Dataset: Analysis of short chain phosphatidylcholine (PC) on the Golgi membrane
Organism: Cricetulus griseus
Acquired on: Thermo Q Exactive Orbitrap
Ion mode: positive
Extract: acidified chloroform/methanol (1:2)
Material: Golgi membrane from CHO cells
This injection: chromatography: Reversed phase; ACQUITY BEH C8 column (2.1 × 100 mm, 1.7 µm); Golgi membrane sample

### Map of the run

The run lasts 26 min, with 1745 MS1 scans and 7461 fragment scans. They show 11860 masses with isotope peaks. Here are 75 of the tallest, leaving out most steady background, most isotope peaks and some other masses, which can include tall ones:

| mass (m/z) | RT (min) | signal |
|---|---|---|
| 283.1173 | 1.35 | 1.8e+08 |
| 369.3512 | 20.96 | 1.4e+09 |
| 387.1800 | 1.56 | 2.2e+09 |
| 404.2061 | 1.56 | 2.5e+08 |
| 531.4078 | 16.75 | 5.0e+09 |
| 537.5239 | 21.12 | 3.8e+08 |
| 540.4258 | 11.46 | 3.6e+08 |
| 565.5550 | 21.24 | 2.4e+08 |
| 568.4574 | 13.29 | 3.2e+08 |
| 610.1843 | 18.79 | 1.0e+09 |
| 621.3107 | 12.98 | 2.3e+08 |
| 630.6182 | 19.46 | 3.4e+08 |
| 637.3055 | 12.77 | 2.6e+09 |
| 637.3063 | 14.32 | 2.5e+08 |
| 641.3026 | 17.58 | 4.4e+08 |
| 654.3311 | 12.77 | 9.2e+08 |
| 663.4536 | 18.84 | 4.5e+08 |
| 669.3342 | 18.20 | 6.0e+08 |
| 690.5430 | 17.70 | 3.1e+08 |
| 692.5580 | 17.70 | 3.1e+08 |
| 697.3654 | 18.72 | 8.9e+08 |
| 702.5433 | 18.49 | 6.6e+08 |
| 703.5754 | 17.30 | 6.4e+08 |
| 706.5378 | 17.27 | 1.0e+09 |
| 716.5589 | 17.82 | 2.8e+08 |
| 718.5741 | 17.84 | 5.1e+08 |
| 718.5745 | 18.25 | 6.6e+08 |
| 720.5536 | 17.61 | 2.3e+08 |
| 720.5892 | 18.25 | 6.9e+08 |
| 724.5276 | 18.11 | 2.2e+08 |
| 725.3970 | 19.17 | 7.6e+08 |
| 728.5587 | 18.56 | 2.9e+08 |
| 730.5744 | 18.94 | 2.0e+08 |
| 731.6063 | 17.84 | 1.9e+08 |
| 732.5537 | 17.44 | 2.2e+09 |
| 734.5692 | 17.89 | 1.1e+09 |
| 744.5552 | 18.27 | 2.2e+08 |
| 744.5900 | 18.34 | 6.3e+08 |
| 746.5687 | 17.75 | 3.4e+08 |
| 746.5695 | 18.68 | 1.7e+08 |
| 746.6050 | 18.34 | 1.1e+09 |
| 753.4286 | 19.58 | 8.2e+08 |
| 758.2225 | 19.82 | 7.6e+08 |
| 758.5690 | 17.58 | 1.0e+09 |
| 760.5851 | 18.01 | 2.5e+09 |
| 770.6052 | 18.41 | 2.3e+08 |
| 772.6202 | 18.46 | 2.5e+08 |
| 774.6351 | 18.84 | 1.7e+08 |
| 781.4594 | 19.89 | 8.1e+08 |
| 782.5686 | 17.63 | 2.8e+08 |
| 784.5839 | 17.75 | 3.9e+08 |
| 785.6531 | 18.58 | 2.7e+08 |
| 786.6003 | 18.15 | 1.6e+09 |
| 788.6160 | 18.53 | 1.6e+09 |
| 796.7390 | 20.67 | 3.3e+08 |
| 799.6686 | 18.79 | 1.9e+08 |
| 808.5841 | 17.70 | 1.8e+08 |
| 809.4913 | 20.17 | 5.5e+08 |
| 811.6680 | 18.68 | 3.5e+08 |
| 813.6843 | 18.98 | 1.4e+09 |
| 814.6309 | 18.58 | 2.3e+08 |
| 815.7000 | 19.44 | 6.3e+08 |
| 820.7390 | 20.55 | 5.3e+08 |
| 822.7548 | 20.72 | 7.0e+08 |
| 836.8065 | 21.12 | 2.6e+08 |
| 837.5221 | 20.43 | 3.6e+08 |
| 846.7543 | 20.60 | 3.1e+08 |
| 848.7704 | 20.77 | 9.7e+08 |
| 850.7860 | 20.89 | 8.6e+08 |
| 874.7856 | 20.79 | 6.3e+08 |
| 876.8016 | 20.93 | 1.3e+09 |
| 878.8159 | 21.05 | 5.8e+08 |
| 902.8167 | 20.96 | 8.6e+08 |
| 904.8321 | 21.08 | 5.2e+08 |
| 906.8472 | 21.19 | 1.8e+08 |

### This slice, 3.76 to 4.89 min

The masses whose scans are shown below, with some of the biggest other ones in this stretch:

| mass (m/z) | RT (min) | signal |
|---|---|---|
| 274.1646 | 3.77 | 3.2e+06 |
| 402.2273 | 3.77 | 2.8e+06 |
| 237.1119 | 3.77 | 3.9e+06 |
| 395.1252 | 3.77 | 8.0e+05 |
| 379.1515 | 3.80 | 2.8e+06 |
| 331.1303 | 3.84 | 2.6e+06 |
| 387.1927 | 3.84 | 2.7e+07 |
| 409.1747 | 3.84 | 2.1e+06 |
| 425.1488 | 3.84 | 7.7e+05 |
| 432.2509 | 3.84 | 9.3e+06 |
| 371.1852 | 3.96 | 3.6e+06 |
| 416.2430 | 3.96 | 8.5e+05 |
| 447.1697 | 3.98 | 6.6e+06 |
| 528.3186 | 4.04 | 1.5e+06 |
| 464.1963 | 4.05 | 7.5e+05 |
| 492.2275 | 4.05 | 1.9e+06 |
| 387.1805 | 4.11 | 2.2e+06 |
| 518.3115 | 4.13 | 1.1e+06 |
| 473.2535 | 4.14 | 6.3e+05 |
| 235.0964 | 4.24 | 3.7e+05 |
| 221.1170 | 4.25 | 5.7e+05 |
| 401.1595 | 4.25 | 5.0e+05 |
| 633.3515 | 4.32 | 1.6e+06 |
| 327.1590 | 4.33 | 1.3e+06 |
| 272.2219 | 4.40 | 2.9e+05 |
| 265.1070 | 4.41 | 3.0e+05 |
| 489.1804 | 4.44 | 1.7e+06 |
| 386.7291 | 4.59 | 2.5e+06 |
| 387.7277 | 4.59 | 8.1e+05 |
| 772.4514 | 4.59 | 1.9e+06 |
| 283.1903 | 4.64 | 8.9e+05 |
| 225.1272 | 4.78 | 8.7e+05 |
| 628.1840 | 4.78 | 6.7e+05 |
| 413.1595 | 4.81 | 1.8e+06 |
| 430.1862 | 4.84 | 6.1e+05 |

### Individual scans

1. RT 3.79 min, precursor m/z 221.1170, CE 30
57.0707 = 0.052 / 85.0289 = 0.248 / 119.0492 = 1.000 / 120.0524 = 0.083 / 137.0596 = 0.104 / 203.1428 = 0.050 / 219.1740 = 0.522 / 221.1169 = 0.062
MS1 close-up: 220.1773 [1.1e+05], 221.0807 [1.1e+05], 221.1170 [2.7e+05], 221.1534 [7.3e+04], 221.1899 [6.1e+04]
Ion C13H17O3+, likely [M+H]+ of C13H16O3; structure open. Likely class: Benzene and substituted derivatives.
Peak formulas, by exact mass:
221.1169 precursor
137.0596 C8H9O2+
119.0492 C8H7O+
85.0289 C4H5O2+
57.0707 C4H9+

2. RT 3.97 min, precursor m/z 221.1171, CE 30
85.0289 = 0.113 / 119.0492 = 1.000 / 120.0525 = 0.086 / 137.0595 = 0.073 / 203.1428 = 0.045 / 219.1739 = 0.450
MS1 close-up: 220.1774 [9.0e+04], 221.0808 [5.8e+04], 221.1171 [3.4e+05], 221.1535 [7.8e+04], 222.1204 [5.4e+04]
Ion C13H17O3+, likely [M+H]+ of C13H16O3; structure open. Likely class: Benzene and substituted derivatives.
Peak formulas, by exact mass:
137.0595 C8H9O2+
119.0492 C8H7O+
85.0289 C4H5O2+

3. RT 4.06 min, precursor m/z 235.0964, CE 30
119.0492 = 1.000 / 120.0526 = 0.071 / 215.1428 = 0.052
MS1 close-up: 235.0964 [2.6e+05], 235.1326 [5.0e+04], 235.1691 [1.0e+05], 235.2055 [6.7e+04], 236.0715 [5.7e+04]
The ion is C13H15O4+.
Peak formulas, by exact mass:
119.0492 C8H7O+

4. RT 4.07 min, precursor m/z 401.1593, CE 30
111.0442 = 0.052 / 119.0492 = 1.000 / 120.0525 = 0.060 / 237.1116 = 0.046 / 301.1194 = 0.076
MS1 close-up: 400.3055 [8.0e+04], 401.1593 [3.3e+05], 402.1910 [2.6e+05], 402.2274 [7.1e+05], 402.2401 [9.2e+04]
Ion C22H25O7+, likely [M+H]+ of C22H24O7; structure open. Likely class: Benzene and substituted derivatives.
Peak formulas, by exact mass:
237.1116 C13H17O4+
119.0492 C8H7O+
111.0442 C6H7O2+

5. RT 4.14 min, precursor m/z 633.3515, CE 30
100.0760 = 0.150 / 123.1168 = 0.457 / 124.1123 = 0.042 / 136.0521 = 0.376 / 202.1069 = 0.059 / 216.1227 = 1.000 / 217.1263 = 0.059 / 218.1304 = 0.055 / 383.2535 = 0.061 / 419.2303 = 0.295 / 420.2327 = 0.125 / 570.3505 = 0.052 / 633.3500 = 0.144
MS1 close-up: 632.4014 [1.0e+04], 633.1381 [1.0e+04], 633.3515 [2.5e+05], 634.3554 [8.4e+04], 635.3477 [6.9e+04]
By mass alone: 100.0760 C5H10NO+.

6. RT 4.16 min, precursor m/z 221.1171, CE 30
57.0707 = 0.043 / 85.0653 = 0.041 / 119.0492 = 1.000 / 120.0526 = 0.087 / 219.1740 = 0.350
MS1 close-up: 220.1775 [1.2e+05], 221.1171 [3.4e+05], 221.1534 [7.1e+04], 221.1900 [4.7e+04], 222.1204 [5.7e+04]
Ion C13H17O3+, likely [M+H]+ of C13H16O3; structure open. Likely class: Benzene and substituted derivatives.
Peak formulas, by exact mass:
119.0492 C8H7O+
85.0653 C5H9O+
57.0707 C4H9+

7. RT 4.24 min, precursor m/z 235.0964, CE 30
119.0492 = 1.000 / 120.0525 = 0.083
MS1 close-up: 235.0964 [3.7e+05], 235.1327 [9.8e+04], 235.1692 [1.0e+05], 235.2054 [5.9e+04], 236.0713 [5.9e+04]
The ion is C13H15O4+. Likely class: Benzene and substituted derivatives.
Peak formulas, by exact mass:
119.0492 C8H7O+

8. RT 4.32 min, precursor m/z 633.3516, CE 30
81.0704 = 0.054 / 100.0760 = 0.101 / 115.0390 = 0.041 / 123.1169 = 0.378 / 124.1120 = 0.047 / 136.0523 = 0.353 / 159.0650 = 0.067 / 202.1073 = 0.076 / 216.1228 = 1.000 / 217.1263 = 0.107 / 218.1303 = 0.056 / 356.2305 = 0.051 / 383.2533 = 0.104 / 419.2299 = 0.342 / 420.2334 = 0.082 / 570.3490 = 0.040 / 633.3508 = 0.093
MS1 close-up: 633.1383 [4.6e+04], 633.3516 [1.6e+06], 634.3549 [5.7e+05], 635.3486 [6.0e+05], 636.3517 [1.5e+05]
By mass alone: 100.0760 C5H10NO+, 81.0704 C6H9+.

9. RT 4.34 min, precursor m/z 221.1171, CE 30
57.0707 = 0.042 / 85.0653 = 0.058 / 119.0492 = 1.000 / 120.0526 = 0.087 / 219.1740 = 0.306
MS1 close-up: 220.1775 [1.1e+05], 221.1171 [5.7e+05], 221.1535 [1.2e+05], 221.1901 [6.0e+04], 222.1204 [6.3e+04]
Ion C13H17O3+, likely [M+H]+ of C13H16O3; structure open. Likely class: Benzene and substituted derivatives.
Peak formulas, by exact mass:
119.0492 C8H7O+
85.0653 C5H9O+
57.0707 C4H9+

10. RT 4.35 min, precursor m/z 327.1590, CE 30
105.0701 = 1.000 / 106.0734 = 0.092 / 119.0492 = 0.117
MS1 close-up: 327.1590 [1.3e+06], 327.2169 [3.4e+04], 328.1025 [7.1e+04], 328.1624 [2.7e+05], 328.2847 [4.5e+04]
Ion C20H23O4+, likely [M+H]+ of C20H22O4; structure open.
Peak formulas, by exact mass:
119.0492 C8H7O+
105.0701 C8H9+
Structure candidates for C20H22O4 [M+H]+, most likely first:
Cc1ccc(C2OCC3OC(c4ccc(C)cc4)OCC3O2)cc1 (in silico) 0.10
Cc1ccc(C2OCC3(COC(c4ccccc4)OC3)CO2)cc1 0.08
Cc1ccccc1C1OCC2OC(c3ccccc3C)OCC2O1 (in silico) 0.03
something else 0.79

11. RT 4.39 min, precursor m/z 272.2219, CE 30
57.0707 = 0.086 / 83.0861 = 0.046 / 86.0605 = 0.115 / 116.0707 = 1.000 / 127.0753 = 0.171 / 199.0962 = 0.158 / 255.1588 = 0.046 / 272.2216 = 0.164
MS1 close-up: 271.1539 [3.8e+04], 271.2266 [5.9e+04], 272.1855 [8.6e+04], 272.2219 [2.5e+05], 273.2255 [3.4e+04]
The ion is C15H30NO3+.
Peak formulas, by exact mass:
272.2216 precursor
127.0753 C7H11O2+
116.0707 C5H10NO2+
86.0605 C4H8NO+
83.0861 C6H11+
57.0707 C4H9+

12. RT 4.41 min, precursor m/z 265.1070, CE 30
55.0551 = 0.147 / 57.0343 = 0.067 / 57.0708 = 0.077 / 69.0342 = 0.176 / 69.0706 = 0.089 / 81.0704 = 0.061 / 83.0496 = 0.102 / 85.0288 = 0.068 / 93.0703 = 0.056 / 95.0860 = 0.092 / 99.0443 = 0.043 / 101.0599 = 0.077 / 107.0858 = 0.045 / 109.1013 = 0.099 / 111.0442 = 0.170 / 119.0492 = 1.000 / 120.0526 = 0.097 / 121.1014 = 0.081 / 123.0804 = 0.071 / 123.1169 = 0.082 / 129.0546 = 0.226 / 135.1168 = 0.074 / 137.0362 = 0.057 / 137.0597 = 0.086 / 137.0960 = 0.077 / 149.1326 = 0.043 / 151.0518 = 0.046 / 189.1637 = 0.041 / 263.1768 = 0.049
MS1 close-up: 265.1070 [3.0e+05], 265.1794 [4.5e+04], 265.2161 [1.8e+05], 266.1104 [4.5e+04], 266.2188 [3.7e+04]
The ion is C14H17O5+.
Peak formulas, by exact mass:
149.1326 C11H17+
137.0960 C9H13O+
137.0597 C8H9O2+
135.1168 C10H15+
129.0546 C6H9O3+
123.0804 C8H11O+
121.1014 C9H13+
119.0492 C8H7O+
111.0442 C6H7O2+
109.1013 C8H13+
107.0858 C8H11+
101.0599 C5H9O2+
99.0443 C5H7O2+
95.0860 C7H11+
93.0703 C7H9+
85.0288 C4H5O2+
83.0496 C5H7O+
81.0704 C6H9+
69.0706 C5H9+
69.0342 C4H5O+
57.0708 C4H9+
57.0343 C3H5O+
55.0551 C4H7+

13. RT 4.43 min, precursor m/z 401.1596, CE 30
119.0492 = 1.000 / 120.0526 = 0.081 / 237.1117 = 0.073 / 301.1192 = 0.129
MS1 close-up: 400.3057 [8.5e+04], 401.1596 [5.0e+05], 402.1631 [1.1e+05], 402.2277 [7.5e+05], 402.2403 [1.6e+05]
Ion C22H25O7+, likely [M+H]+ of C22H24O7; structure open. Likely class: Benzene and substituted derivatives.
Peak formulas, by exact mass:
237.1117 C13H17O4+
119.0492 C8H7O+

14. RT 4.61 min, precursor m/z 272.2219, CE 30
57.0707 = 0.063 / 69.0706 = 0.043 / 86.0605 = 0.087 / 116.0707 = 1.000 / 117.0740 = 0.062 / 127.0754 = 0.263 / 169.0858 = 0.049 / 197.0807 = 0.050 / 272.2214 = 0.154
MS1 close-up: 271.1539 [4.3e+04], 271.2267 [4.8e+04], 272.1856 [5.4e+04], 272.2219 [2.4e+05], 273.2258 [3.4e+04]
The ion is C15H30NO3+.
Peak formulas, by exact mass:
272.2214 precursor
127.0754 C7H11O2+
116.0707 C5H10NO2+
86.0605 C4H8NO+
69.0706 C5H9+
57.0707 C4H9+

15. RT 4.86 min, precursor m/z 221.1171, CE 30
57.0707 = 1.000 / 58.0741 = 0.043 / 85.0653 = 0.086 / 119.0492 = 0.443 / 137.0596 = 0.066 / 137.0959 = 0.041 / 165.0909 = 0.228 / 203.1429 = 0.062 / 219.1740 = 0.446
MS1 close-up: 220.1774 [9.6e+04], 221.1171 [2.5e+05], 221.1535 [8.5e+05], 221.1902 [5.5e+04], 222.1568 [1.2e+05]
The ion is C13H17O3+.
Peak formulas, by exact mass:
165.0909 C10H13O2+
137.0959 C9H13O+
137.0596 C8H9O2+
119.0492 C8H7O+
85.0653 C5H9O+
57.0707 C4H9+
Structure candidates for C13H16O3 [M+H]+, most likely first:
pibecarb, CC(C)(C)C(=O)OCC(=O)c1ccccc1 0.33
something else 0.67

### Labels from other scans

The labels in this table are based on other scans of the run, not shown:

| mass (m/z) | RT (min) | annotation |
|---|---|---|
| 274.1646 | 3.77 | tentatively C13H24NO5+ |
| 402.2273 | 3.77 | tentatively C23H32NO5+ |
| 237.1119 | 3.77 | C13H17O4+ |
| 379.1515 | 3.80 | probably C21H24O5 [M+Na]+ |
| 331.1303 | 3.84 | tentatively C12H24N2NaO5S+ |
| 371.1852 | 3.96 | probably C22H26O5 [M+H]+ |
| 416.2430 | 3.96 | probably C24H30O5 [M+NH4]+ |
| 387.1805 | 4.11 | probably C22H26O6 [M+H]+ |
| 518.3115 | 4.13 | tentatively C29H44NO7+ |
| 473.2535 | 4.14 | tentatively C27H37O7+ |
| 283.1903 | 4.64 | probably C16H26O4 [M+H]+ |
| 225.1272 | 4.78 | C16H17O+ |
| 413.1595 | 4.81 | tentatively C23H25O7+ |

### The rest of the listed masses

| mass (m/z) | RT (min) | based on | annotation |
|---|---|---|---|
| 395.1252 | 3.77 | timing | probably [M+K]+ of the molecule that gives 379.1515 (C21H24O5) |
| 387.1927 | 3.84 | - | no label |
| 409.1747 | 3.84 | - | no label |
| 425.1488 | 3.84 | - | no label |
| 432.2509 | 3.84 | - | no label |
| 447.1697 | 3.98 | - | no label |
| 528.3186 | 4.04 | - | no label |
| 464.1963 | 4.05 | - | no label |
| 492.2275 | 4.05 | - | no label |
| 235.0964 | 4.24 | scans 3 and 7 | C13H15O4+ |
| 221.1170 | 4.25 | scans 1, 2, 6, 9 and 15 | probably C13H16O3 [M+H]+ |
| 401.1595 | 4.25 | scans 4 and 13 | probably C22H24O7 [M+H]+ |
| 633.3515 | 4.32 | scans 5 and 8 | no label |
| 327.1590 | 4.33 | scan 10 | probably C20H22O4 [M+H]+ |
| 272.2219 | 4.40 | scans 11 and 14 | C15H30NO3+ |
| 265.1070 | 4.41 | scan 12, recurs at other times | C14H17O5+ (perhaps background, or a peak's tail) |
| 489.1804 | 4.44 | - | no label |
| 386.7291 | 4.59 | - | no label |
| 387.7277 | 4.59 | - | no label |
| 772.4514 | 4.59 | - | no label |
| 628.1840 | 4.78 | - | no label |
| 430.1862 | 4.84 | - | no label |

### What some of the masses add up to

- At 3.80 min, 2 masses probably come from one molecule, C21H24O5: 379.1515 [M+Na]+ and 395.1252 [M+K]+.